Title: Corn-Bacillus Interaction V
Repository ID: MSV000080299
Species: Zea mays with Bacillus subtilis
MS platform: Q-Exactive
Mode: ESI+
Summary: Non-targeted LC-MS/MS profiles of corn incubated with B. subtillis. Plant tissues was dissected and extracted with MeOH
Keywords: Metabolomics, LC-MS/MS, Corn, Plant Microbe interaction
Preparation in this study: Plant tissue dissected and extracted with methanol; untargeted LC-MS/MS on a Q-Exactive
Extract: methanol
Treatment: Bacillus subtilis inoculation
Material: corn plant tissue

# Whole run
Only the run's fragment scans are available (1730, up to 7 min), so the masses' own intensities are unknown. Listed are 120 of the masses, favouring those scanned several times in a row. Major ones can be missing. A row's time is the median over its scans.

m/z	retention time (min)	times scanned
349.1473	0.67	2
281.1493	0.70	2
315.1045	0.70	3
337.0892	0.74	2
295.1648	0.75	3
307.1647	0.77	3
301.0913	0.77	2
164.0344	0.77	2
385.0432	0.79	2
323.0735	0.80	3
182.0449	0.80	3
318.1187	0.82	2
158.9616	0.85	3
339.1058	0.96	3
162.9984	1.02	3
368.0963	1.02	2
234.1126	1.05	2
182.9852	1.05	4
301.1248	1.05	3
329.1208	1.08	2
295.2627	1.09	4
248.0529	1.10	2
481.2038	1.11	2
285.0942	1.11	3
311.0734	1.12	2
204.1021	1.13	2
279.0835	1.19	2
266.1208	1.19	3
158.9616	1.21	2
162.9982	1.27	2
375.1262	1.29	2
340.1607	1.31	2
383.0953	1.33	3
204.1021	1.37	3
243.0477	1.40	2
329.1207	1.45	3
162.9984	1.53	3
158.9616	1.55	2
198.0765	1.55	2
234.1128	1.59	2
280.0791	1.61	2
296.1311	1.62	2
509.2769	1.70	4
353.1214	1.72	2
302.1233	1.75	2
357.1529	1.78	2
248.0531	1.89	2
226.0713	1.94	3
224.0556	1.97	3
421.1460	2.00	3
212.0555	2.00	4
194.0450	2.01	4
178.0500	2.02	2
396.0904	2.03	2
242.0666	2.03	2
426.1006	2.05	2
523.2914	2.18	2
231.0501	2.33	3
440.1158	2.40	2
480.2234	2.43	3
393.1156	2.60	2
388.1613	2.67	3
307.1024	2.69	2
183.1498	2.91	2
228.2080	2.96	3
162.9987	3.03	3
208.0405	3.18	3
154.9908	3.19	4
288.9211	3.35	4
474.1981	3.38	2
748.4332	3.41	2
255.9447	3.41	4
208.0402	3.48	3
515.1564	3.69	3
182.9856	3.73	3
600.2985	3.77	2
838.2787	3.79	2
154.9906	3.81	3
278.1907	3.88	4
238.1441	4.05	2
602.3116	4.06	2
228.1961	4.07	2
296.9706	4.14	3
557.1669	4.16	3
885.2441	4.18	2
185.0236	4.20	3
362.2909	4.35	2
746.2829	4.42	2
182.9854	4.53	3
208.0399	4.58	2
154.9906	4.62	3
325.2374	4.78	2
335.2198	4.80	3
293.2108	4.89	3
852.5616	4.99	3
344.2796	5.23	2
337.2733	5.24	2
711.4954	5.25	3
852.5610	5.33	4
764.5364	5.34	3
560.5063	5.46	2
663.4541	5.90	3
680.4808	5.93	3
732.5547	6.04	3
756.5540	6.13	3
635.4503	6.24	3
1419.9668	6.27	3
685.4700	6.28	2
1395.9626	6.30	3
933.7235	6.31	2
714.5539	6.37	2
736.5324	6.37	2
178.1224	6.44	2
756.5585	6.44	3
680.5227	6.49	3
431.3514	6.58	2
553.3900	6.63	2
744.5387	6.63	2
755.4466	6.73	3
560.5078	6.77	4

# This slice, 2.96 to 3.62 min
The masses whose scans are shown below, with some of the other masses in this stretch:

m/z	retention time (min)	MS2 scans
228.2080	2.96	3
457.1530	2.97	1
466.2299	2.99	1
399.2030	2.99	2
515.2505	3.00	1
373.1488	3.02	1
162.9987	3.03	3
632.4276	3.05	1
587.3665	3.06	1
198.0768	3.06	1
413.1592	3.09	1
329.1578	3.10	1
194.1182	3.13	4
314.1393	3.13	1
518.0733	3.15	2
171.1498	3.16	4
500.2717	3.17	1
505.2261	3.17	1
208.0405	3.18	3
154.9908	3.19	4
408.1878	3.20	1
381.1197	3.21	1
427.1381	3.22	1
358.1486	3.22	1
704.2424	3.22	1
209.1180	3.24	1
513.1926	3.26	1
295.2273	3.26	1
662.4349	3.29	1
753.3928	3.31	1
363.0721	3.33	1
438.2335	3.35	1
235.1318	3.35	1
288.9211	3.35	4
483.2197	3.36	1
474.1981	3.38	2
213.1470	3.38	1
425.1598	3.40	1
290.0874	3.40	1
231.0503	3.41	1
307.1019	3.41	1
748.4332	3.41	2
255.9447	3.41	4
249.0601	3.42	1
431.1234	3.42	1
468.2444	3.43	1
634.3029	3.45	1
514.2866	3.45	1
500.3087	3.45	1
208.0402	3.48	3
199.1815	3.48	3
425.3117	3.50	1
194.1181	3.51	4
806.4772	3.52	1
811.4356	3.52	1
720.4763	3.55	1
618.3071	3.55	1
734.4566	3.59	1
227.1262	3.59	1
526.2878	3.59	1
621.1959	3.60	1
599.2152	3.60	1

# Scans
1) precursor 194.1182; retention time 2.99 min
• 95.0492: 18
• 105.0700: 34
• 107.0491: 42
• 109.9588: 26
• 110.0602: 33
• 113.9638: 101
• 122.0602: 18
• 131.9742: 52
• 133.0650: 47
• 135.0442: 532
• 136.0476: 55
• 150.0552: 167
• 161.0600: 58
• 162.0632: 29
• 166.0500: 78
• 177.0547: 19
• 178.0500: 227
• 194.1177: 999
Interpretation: Fragments: 150.0552 C8H8NO2+, 135.0442 C8H7O2+, 133.0650 C9H9O+, 110.0602 C6H8NO+, 107.0491 C7H7O+, 105.0700 C8H9+. C11H16NO2+; most likely C11H15NO2 as [M+H]+. No structure assigned. Estimated probability 0.73.

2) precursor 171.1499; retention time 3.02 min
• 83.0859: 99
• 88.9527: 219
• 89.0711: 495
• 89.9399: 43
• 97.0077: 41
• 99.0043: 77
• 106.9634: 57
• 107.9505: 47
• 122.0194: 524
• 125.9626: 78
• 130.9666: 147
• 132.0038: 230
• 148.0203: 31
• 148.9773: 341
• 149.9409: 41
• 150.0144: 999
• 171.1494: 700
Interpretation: Best ion formula, uncertain: C9H19N2O+. The call may need more than this one scan. Much of the strong signal is not assigned to this ion.

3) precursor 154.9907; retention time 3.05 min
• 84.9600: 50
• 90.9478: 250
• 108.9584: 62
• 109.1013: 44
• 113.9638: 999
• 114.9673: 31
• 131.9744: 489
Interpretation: Reads as inorganic or metal-containing ion. Estimated probability 0.80.

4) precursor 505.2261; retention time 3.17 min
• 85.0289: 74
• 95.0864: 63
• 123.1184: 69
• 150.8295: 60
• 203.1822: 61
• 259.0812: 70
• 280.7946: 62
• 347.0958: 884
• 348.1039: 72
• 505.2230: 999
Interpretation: C21H38NaO12+; most likely C21H38O12 as [M+Na]+. No structure assigned. Estimated probability 0.94.

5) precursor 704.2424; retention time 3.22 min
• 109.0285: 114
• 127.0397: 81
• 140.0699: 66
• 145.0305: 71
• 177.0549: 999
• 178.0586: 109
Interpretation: Assigned product ions: 177.0549 C10H9O3+, 109.0285 C6H5O2+. C30H42NO18+; most likely C30H38O18 as [M+NH4]+. No structure assigned. Estimated probability 0.99.
Structure candidates for C30H38O18 [M+NH4]+, most likely first:
COc1cc(C=CC(=O)OCC2OC(COC(C)=O)(OC3OC(COC(C)=O)C(OC(C)=O)C(O)C3OC(C)=O)C(O)C2O)ccc1O (8%)
COc1cc(C=CC(=O)OC2C(O)C(CO)OC2(COC(C)=O)OC2OC(COC(C)=O)C(O)C(OC(C)=O)C2OC(C)=O)ccc1O (6%)
COc1cc(C=CC(=O)OC2C(O)C(CO)OC2(COC(C)=O)OC2OC(COC(C)=O)C(OC(C)=O)C(OC(C)=O)C2O)ccc1O (in silico) (4%)
something else (82%)

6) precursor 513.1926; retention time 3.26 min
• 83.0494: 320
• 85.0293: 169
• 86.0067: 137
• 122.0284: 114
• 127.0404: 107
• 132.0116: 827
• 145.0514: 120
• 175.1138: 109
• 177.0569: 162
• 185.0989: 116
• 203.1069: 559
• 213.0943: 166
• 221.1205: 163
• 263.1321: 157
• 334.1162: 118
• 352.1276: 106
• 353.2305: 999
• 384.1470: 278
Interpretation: Fragments with one fitting formula: 85.0293 C4H5O2+, 83.0494 C5H7O+.

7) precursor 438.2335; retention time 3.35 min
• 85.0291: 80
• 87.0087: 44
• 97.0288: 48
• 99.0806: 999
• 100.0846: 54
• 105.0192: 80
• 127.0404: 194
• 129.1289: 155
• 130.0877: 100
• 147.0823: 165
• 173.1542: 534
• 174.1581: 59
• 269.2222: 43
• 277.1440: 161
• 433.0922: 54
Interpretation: Best ion formula, uncertain: C19H36NO10+. This ion alone may not settle the call. Estimated probability 0.69.

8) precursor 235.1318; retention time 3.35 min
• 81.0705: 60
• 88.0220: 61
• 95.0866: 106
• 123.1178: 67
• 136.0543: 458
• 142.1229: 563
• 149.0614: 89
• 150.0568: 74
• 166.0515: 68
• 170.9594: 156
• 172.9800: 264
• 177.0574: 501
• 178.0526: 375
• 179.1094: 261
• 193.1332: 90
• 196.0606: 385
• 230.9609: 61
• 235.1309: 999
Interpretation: Fragments with one fitting formula: 142.1229 C8H16NO+, 123.1178 C9H15+, 81.0705 C6H9+.

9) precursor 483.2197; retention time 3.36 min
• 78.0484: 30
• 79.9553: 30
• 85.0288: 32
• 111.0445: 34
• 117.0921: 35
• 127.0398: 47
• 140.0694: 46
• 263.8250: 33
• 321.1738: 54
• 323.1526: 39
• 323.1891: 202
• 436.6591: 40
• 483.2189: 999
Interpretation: Ion formula C22H36NaO10+; adduct and structure open. This ion alone may not settle the call.

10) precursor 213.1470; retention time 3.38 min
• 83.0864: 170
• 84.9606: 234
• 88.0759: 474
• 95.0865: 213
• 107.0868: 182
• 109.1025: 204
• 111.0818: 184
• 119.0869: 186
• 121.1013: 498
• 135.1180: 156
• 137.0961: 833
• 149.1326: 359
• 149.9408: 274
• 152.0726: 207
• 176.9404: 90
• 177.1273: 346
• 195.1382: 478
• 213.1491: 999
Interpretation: Fragments with one fitting formula: 149.1326 C11H17+, 121.1013 C9H13+.

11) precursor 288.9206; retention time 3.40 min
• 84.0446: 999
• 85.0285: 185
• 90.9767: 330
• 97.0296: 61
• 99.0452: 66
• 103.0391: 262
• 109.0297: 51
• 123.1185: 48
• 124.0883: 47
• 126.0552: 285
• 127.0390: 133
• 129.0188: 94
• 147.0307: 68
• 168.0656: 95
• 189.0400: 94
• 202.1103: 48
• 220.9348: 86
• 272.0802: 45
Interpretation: Reads as inorganic or metal-containing ion. This scan alone may not settle the call. Estimated probability 0.71.

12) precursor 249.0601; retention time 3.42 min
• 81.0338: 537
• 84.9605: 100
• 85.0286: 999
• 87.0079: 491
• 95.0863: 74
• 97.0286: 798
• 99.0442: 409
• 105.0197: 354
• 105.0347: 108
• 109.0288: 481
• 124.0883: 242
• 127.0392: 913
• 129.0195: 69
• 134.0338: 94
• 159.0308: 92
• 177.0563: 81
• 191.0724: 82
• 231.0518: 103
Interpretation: Fragments: 127.0392 C6H7O3+, 109.0288 C6H5O2+, 97.0286 C5H5O2+, 87.0079 C3H3O3+, 85.0286 C4H5O2+, 81.0338 C5H5O+. Ion formula C9H13O8+; adduct and structure open. Estimated probability 0.97.
Structure candidates, most likely first:
O=C(O)CC(=O)OCC1OC(O)C(O)C(O)C1O as [M+H-H2O]+ (16%)
O=C1CC(=O)OC2C(O)C(O)OC(CO1)C2O as [M+H]+ (3%)
something else (81%)

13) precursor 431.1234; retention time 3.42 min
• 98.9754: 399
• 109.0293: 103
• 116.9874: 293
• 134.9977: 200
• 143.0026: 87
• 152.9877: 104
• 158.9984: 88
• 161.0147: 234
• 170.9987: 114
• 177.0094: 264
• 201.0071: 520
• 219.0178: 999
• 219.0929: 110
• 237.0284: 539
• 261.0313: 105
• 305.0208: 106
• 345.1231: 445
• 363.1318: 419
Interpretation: Candidate ion formulas, none certain: C16H23N4O8S+ 0.21. Losses from the precursor: C3H2O3 to 345.1231. Fragments with one fitting formula: 109.0293 C6H5O2+.

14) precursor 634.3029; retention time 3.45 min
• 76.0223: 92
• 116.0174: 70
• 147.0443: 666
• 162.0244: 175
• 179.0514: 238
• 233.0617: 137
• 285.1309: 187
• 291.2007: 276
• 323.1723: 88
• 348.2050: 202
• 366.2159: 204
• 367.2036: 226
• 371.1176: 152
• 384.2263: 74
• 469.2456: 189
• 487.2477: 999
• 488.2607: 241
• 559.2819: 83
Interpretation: Best ion formula, uncertain: C28H48N3O11S+. This scan alone may not settle the call. Estimated probability 0.75.

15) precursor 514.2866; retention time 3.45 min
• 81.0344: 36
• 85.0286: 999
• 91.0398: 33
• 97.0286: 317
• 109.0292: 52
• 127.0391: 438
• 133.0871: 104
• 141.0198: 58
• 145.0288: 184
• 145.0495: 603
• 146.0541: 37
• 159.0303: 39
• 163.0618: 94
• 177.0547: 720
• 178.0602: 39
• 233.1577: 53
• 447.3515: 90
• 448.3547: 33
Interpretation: Fragment formulas: 177.0547 C10H9O3+, 145.0495 C6H9O4+, 127.0391 C6H7O3+, 85.0286 C4H5O2+. C22H44NO12+; most likely C22H40O12 as [M+NH4]+. No structure assigned. Estimated probability 0.75.

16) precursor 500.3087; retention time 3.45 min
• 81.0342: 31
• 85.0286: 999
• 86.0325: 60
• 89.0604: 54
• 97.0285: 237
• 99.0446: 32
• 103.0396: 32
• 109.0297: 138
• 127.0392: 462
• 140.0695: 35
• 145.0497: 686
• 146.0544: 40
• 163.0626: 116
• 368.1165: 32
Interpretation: Assigned ions: 145.0497 C6H9O4+, 127.0392 C6H7O3+, 97.0285 C5H5O2+, 89.0604 C4H9O2+, 85.0286 C4H5O2+. C22H46NO11+; most likely C22H42O11 as [M+NH4]+. No structure assigned. Estimated probability 0.99. Class: Fatty Acyls.
Structure candidates for C22H42O11 [M+NH4]+, most likely first:
decyl beta-maltopyranoside, CCCCCCCCCCOC1OC(CO)C(OC2OC(CO)C(O)C(O)C2O)C(O)C1O (10%)
CCCCCCCCCCOC1OC(CO)C(O)C(O)C1OC1OC(CO)C(O)C(O)C1O (7%)
something else (83%)

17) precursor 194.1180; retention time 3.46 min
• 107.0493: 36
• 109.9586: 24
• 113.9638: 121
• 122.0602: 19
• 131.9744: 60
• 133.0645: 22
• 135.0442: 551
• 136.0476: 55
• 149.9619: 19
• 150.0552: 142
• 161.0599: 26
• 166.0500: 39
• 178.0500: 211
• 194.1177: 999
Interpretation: Peaks explained: 150.0552 C8H8NO2+, 135.0442 C8H7O2+, 133.0645 C9H9O+, 107.0493 C7H7O+. C11H16NO2+; most likely C11H15NO2 as [M+H]+. No structure assigned. Estimated probability 0.73.

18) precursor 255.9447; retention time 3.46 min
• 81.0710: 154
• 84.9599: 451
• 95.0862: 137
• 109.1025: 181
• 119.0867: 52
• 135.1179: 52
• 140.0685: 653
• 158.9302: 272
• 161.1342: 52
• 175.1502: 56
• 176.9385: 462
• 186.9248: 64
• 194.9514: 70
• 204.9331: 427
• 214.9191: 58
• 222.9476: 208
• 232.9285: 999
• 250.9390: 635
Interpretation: Reads as inorganic or metal-containing ion. Estimated probability 0.80.

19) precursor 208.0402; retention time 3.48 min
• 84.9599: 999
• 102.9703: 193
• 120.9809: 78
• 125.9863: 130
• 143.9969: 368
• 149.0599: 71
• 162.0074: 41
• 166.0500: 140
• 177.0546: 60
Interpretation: Likely calcium adduct ion: CaC7H10N3O2+. This scan alone may not settle the call. Estimated probability 0.64.

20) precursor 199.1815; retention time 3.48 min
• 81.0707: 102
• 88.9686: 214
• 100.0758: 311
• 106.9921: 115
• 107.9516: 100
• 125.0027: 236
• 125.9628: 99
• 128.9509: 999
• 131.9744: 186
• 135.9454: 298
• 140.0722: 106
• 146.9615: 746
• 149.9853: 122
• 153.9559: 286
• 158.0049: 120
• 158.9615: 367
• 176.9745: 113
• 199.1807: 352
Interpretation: Best ion formula, uncertain: C11H23N2O+. The call may need more than this one scan. Much of the strong signal is not assigned to this ion.

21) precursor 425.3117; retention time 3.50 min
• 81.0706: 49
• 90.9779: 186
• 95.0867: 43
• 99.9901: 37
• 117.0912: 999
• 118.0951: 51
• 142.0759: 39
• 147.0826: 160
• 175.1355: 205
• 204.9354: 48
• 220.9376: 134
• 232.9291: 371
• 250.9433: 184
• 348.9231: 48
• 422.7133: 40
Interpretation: Peaks explained: 117.0912 C6H13O2+, 81.0706 C6H9+. [M+H]+ of C21H44O8, probably PPG (7), CC(O)COC(C)COC(C)COC(C)COC(C)COC(C)COC(C)CO. Much of the strong signal is not assigned to this ion.

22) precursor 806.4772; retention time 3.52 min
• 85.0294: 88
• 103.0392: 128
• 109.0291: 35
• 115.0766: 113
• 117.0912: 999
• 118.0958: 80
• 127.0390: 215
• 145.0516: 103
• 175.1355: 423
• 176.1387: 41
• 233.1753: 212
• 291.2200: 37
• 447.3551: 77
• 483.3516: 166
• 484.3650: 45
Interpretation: Fragments with one fitting formula: 127.0390 C6H7O3+, 117.0912 C6H13O2+, 103.0392 C4H7O3+.

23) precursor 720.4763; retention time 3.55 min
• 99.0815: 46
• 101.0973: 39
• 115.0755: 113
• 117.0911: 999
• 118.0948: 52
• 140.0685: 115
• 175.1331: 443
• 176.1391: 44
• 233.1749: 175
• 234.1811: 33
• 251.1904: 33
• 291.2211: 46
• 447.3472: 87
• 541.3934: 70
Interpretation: Fragments with one fitting formula: 117.0911 C6H13O2+, 115.0755 C6H11O2+.

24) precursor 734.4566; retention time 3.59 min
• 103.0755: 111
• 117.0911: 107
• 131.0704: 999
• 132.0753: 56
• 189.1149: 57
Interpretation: Fragments with one fitting formula: 131.0704 C6H11O3+, 117.0911 C6H13O2+, 103.0755 C5H11O2+.

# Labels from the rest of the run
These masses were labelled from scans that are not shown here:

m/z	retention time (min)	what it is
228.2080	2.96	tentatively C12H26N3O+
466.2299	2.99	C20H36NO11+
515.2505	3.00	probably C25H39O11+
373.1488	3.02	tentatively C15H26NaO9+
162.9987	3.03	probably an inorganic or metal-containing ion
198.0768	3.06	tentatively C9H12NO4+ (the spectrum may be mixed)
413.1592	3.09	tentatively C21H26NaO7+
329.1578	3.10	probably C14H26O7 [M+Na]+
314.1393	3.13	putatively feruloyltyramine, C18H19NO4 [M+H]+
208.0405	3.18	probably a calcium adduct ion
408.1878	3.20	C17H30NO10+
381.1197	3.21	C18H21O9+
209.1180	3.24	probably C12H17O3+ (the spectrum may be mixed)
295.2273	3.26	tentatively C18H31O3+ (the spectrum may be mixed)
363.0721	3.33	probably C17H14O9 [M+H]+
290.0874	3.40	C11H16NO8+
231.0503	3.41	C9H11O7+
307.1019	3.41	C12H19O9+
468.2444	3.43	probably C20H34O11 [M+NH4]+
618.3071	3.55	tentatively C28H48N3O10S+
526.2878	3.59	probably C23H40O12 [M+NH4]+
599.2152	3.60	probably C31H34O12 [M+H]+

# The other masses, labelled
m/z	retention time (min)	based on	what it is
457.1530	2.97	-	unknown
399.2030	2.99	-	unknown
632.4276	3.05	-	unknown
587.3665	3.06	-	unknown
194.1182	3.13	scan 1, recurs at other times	probably C11H15NO2 [M+H]+ (perhaps background, or a peak's tail)
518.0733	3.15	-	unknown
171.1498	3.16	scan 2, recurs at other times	tentatively C9H19N2O+ (the spectrum may be mixed) (perhaps background, or a peak's tail)
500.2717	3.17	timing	probably [M+NH4]+ of the molecule that gives 505.2261 (C21H38O12)
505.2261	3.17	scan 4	probably C21H38O12 [M+Na]+
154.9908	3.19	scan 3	probably an inorganic or metal-containing ion
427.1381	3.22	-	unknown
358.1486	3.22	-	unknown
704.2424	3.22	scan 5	probably C30H38O18 [M+NH4]+
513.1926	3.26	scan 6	unknown
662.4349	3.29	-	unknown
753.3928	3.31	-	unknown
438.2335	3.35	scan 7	tentatively C19H36NO10+
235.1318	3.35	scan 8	unknown
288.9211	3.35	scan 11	probably an inorganic or metal-containing ion
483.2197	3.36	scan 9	probably C22H36NaO10+
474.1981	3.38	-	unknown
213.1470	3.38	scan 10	unknown
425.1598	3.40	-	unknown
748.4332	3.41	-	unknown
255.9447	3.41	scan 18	probably an inorganic or metal-containing ion
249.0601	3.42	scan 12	C9H13O8+
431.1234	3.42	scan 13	unknown
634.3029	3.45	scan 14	tentatively C28H48N3O11S+
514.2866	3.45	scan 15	probably C22H40O12 [M+NH4]+
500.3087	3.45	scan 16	probably C22H42O11 [M+NH4]+
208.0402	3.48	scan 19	probably a calcium adduct ion
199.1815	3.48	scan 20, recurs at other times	tentatively C11H23N2O+ (the spectrum may be mixed) (perhaps background, or a peak's tail)
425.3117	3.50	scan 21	likely PPG (7), C21H44O8 [M+H]+ (the spectrum may be mixed), usually a lab contaminant
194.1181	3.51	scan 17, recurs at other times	probably C11H15NO2 [M+H]+ (perhaps background, or a peak's tail)
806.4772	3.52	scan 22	unknown
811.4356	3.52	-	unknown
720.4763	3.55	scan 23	unknown
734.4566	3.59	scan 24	unknown
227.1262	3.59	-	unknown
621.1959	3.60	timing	probably [M+Na]+ of the molecule that gives 599.2152 (C31H34O12)

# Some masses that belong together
- At 3.17 min, 2 masses probably come from one molecule, C21H38O12: 505.2261 [M+Na]+ and 500.2717 [M+NH4]+.
- At 3.60 min, 2 masses probably come from one molecule, C31H34O12: 599.2152 [M+H]+ and 621.1959 [M+Na]+.